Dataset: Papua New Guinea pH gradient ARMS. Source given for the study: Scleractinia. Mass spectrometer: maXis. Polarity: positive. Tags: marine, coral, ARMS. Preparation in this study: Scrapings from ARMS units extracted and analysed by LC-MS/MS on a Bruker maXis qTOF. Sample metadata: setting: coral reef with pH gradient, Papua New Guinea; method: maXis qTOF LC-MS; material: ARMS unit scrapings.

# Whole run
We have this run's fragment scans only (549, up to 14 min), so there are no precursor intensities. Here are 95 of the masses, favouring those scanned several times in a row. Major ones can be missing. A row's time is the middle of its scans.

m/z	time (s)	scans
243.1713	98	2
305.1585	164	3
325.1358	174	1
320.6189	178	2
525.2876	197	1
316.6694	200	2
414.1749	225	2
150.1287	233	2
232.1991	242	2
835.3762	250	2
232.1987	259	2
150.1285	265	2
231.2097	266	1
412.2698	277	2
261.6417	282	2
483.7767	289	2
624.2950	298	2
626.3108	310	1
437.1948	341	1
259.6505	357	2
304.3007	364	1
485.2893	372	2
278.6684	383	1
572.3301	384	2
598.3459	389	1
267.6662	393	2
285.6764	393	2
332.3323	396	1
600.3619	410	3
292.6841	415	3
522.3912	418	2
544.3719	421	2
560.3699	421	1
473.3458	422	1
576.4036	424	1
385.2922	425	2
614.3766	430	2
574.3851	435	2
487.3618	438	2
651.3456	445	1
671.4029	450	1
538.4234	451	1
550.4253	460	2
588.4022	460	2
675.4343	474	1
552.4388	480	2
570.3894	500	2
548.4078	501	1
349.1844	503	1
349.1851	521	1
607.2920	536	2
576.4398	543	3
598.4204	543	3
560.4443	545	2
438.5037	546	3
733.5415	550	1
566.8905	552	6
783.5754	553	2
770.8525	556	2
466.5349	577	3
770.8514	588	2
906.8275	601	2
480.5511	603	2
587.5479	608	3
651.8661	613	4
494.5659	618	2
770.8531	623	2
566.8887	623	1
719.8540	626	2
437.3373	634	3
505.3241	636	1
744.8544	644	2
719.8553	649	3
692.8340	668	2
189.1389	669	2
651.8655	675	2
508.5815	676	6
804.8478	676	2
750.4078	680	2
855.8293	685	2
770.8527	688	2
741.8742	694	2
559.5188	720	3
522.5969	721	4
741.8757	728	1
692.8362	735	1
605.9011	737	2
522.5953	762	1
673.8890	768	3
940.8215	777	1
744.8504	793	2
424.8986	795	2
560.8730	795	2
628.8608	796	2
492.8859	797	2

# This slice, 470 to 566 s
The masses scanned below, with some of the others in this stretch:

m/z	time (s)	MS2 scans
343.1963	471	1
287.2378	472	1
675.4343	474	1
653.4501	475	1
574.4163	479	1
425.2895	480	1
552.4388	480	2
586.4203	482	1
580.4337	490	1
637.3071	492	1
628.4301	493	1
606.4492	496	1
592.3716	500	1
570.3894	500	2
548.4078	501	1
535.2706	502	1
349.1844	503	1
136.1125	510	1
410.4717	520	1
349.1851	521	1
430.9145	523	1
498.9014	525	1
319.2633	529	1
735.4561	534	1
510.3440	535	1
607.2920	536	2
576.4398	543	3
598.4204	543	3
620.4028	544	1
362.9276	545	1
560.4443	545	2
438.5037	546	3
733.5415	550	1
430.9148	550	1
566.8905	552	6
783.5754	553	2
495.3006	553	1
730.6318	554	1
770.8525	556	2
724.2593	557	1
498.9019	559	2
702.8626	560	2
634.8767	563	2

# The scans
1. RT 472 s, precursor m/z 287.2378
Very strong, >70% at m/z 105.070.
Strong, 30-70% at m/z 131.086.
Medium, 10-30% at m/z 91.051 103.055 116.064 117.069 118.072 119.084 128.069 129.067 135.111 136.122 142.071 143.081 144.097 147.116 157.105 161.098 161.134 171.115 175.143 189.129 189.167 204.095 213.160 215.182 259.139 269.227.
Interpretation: Ion formula C20H31O+; adduct and structure open. Much of the strong signal is not assigned to this ion.

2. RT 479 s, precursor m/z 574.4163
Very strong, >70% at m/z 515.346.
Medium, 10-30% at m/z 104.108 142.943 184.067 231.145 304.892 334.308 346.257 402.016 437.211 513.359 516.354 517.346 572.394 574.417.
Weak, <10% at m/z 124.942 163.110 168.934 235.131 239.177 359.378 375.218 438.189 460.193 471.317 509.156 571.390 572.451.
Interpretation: Tentatively the lipid LPC O-21:0 (C29H62NO6P, [M+Na]+). Another ion of the same compound would help confirm this.
Annotated peaks:
104.108 = C5H14NO+
334.308 = C20H41NNaO+
471.317 = C24H49NaO5P+ loss of C5H13NO
515.346 = C26H53NaO6P+ loss of C3H9N
574.417 = C29H62NNaO6P+ (precursor)

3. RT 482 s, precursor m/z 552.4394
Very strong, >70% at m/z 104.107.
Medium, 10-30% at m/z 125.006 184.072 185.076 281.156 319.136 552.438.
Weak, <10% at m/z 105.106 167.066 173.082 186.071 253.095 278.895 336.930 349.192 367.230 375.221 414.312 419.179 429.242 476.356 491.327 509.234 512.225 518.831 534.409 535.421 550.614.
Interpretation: Tentatively the lipid LPC O-21:0 (C29H62NO6P, [M+H]+).
Annotated peaks:
104.107 = C5H14NO+
184.072 = C5H15NO4P+
552.438 = C29H63NO6P+ (precursor)

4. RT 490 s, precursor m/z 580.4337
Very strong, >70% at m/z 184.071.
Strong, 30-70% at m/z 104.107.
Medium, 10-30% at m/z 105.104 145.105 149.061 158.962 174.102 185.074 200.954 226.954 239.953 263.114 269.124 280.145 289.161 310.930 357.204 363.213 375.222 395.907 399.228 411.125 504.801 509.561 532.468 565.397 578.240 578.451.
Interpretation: Ion formula probably C30H63NO7P+.

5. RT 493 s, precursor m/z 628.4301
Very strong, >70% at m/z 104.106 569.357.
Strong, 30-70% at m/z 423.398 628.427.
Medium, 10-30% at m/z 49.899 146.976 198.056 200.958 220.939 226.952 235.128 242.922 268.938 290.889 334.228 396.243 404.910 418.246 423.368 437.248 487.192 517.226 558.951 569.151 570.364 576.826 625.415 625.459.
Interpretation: Ion formula probably C32H64NNaO7P+. This scan alone may not settle the call.

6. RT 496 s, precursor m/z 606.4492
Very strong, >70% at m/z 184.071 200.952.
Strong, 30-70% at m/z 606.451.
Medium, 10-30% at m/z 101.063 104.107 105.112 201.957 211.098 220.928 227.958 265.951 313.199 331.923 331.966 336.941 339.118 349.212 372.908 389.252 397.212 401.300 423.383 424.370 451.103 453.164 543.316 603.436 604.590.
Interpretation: Likely formula C32H64NO7P ([M+H]+, ion C32H65NO7P+). Much of the strong signal is not assigned to this ion.

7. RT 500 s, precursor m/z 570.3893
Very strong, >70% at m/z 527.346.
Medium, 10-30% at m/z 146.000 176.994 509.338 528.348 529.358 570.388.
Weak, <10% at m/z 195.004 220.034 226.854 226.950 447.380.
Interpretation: Ion formula probably C29H58NNaO6P+. Another ion of the same compound would help confirm this.
Annotated peaks:
146.000 = C4H5NO3P+
447.380 = C27H52NaO3+ loss of C2H6NO3P
509.338 = C27H51NaO5P+ loss of C2H7NO
527.346 = C27H53NaO6P+ loss of C2H5N
570.388 = C29H58NNaO6P+ (precursor)

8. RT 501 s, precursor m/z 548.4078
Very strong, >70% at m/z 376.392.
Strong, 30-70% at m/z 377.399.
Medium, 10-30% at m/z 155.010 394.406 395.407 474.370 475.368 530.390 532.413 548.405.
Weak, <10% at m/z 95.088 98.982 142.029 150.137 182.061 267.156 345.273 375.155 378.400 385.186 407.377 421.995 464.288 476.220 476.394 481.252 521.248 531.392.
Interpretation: Likely the lipid LPE O-24:2 (C29H58NO6P, [M+H]+).
Annotated peaks:
98.982 = H4O4P+
155.010 = C3H8O5P+
376.392 = C26H50N+ loss of C3H9O6P
394.406 = C26H52NO+ loss of C3H7O5P
474.370 = C26H53NO4P+ loss of C3H6O2
530.390 = C29H57NO5P+ loss of H2O
548.405 = C29H59NO6P+ (precursor)

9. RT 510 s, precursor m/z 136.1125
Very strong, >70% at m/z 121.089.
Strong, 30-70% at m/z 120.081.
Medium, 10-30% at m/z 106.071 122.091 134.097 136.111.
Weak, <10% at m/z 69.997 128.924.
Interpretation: Ion formula C9H14N+; adduct and structure open. Class: Pyridines and derivatives.
Annotated peaks:
120.081 = C8H10N+ loss of CH4
136.111 = C9H14N+ (precursor)

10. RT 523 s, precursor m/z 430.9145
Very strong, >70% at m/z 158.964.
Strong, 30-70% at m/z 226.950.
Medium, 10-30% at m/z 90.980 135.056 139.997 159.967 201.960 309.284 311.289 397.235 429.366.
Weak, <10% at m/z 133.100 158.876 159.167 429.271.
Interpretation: Likely salt cluster ion.

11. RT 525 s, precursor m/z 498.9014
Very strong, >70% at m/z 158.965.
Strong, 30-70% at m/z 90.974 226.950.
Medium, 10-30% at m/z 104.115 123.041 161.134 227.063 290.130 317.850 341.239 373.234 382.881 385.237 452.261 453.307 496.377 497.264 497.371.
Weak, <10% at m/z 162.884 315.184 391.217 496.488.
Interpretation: Likely salt cluster ion. This scan alone may not settle the call.

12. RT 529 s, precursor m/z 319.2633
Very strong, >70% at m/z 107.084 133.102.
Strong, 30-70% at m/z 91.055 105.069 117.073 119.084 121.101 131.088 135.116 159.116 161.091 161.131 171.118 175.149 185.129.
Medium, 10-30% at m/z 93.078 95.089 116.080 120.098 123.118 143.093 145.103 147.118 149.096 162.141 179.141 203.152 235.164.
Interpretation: Tentatively the lipid FA 20:4 methyl ester (C21H34O2, [M+H]+).
Annotated peaks:
91.055 = C7H7+
105.069 = C8H9+
107.084 = C8H11+
119.084 = C9H11+
121.101 = C9H13+ loss of C12H22O2
123.118 = C9H15+ loss of C12H20O2
133.102 = C10H13+ loss of C11H22O2
135.116 = C10H15+ loss of C11H20O2
145.103 = C11H13+ loss of C10H22O2
149.096 = C10H13O+ loss of C11H22O
159.116 = C12H15+ loss of C9H20O2
161.131 = C12H17+ loss of C9H18O2
171.118 = C13H15+
175.149 = C13H19+ loss of C8H16O2
179.141 = C12H19O+ loss of C9H16O

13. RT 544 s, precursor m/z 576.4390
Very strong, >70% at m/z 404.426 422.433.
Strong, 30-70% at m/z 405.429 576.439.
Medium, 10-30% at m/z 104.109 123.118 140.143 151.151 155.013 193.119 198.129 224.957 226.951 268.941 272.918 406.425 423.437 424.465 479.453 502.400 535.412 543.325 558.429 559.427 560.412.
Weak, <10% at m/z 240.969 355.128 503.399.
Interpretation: Tentatively the lipid LPE O-26:2 (C31H62NO6P, [M+H]+).
Annotated peaks:
104.109 = C5H14NO+
123.118 = C9H15+
140.143 = C9H18N+
198.129 = C14H16N+
404.426 = C28H54N+ loss of C3H9O6P
422.433 = C28H56NO+ loss of C3H7O5P
502.400 = C28H57NO4P+ loss of C3H6O2
535.412 = C29H60O6P+ loss of C2H3N
558.429 = C31H61NO5P+ loss of H2O
560.412 = C30H59NO6P+ loss of CH4
576.439 = C31H63NO6P+ (precursor)

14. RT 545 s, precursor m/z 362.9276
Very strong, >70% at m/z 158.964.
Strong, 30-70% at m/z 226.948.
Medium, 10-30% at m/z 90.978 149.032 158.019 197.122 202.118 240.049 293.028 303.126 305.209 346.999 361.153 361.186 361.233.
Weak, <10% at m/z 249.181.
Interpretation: Likely salt cluster ion. This scan alone may not settle the call.

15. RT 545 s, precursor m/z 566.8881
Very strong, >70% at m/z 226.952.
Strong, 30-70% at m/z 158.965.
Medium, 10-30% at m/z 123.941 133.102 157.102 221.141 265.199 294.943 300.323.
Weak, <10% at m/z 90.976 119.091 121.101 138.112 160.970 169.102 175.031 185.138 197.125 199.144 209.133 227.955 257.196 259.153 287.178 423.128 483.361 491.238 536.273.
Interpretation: Likely salt cluster ion. This scan alone may not settle the call.

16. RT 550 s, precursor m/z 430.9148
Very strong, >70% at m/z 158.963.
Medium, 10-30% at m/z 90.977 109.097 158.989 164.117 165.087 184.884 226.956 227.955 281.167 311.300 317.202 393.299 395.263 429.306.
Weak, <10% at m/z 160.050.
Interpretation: Likely salt cluster ion. This scan alone may not settle the call.

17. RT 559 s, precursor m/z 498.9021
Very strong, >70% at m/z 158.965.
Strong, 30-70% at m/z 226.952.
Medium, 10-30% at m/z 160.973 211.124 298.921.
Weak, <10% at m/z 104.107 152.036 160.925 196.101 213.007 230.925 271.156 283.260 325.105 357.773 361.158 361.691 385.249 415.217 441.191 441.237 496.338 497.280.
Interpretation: Likely salt cluster ion. This scan alone may not settle the call.

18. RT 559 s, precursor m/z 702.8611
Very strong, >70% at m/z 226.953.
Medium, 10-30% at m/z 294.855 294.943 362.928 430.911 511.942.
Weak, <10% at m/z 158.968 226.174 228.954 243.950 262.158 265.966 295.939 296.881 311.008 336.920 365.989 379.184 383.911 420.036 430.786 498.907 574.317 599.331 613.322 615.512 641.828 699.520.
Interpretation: Likely salt cluster ion. This scan alone may not settle the call.

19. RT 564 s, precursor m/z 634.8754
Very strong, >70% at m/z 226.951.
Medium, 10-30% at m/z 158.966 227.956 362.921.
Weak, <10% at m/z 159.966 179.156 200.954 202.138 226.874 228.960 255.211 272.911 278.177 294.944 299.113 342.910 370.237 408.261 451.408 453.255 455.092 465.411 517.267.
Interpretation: Likely salt cluster ion. This scan alone may not settle the call.

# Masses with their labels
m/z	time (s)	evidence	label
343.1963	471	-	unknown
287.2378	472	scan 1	probably C20H31O+ (the spectrum may be mixed)
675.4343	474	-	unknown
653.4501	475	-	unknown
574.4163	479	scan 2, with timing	probably [M+Na]+ of the molecule that gives 552.4388 (tentatively LPC O-21:0)
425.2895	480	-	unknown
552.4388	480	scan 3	tentatively LPC O-21:0, C29H62NO6P [M+H]+
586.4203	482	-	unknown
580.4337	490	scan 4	tentatively C30H63NO7P+
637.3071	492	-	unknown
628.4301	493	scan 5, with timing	probably [M+Na]+ of the molecule that gives 606.4492 (C32H64NO7P)
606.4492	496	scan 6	probably C32H64NO7P [M+H]+ (the spectrum may be mixed)
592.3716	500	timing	probably [M+2Na-H]+ of the molecule that gives 548.4078 (likely LPE O-24:2)
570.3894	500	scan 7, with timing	probably [M+Na]+ of the molecule that gives 548.4078 (likely LPE O-24:2)
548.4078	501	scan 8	likely LPE O-24:2, C29H58NO6P [M+H]+
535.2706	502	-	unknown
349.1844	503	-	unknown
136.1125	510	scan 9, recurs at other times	C9H14N+ (perhaps background, or a peak's tail)
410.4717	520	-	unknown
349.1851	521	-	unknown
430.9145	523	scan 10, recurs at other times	probably a salt cluster ion (perhaps background, or a peak's tail)
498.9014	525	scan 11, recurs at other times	probably a salt cluster ion (perhaps background, or a peak's tail)
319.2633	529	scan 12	tentatively FA 20:4 methyl ester, C21H34O2 [M+H]+
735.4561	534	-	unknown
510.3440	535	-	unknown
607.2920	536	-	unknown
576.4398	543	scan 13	tentatively LPE O-26:2, C31H62NO6P [M+H]+
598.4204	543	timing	probably [M+Na]+ of the molecule that gives 576.4398 (tentatively LPE O-26:2)
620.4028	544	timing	probably [M+2Na-H]+ of the molecule that gives 576.4398 (tentatively LPE O-26:2)
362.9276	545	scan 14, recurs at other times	probably a salt cluster ion (perhaps background, or a peak's tail)
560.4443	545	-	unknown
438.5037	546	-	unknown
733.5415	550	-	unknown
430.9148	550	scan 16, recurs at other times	probably a salt cluster ion (perhaps background, or a peak's tail)
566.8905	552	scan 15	probably a salt cluster ion
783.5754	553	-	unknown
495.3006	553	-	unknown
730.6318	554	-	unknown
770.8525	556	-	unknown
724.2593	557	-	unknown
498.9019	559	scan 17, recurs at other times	probably a salt cluster ion (perhaps background, or a peak's tail)
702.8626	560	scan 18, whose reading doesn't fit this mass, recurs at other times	unknown (perhaps background, or a peak's tail)
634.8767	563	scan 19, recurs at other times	probably a salt cluster ion (perhaps background, or a peak's tail)

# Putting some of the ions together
- At 480 s, 2 masses probably come from one molecule, tentatively LPC O-21:0 (C29H62NO6P): 552.4388 [M+H]+ and 574.4163 [M+Na]+.
- At 496 s, 2 masses probably come from one molecule, C32H64NO7P: 606.4492 [M+H]+ and 628.4301 [M+Na]+.
- At 501 s, 3 masses probably come from one molecule, likely LPE O-24:2 (C29H58NO6P): 548.4078 [M+H]+, 570.3894 [M+Na]+ and 592.3716 [M+2Na-H]+.
- At 543 s, 3 masses probably come from one molecule, tentatively LPE O-26:2 (C31H62NO6P): 576.4398 [M+H]+, 598.4204 [M+Na]+ and 620.4028 [M+2Na-H]+.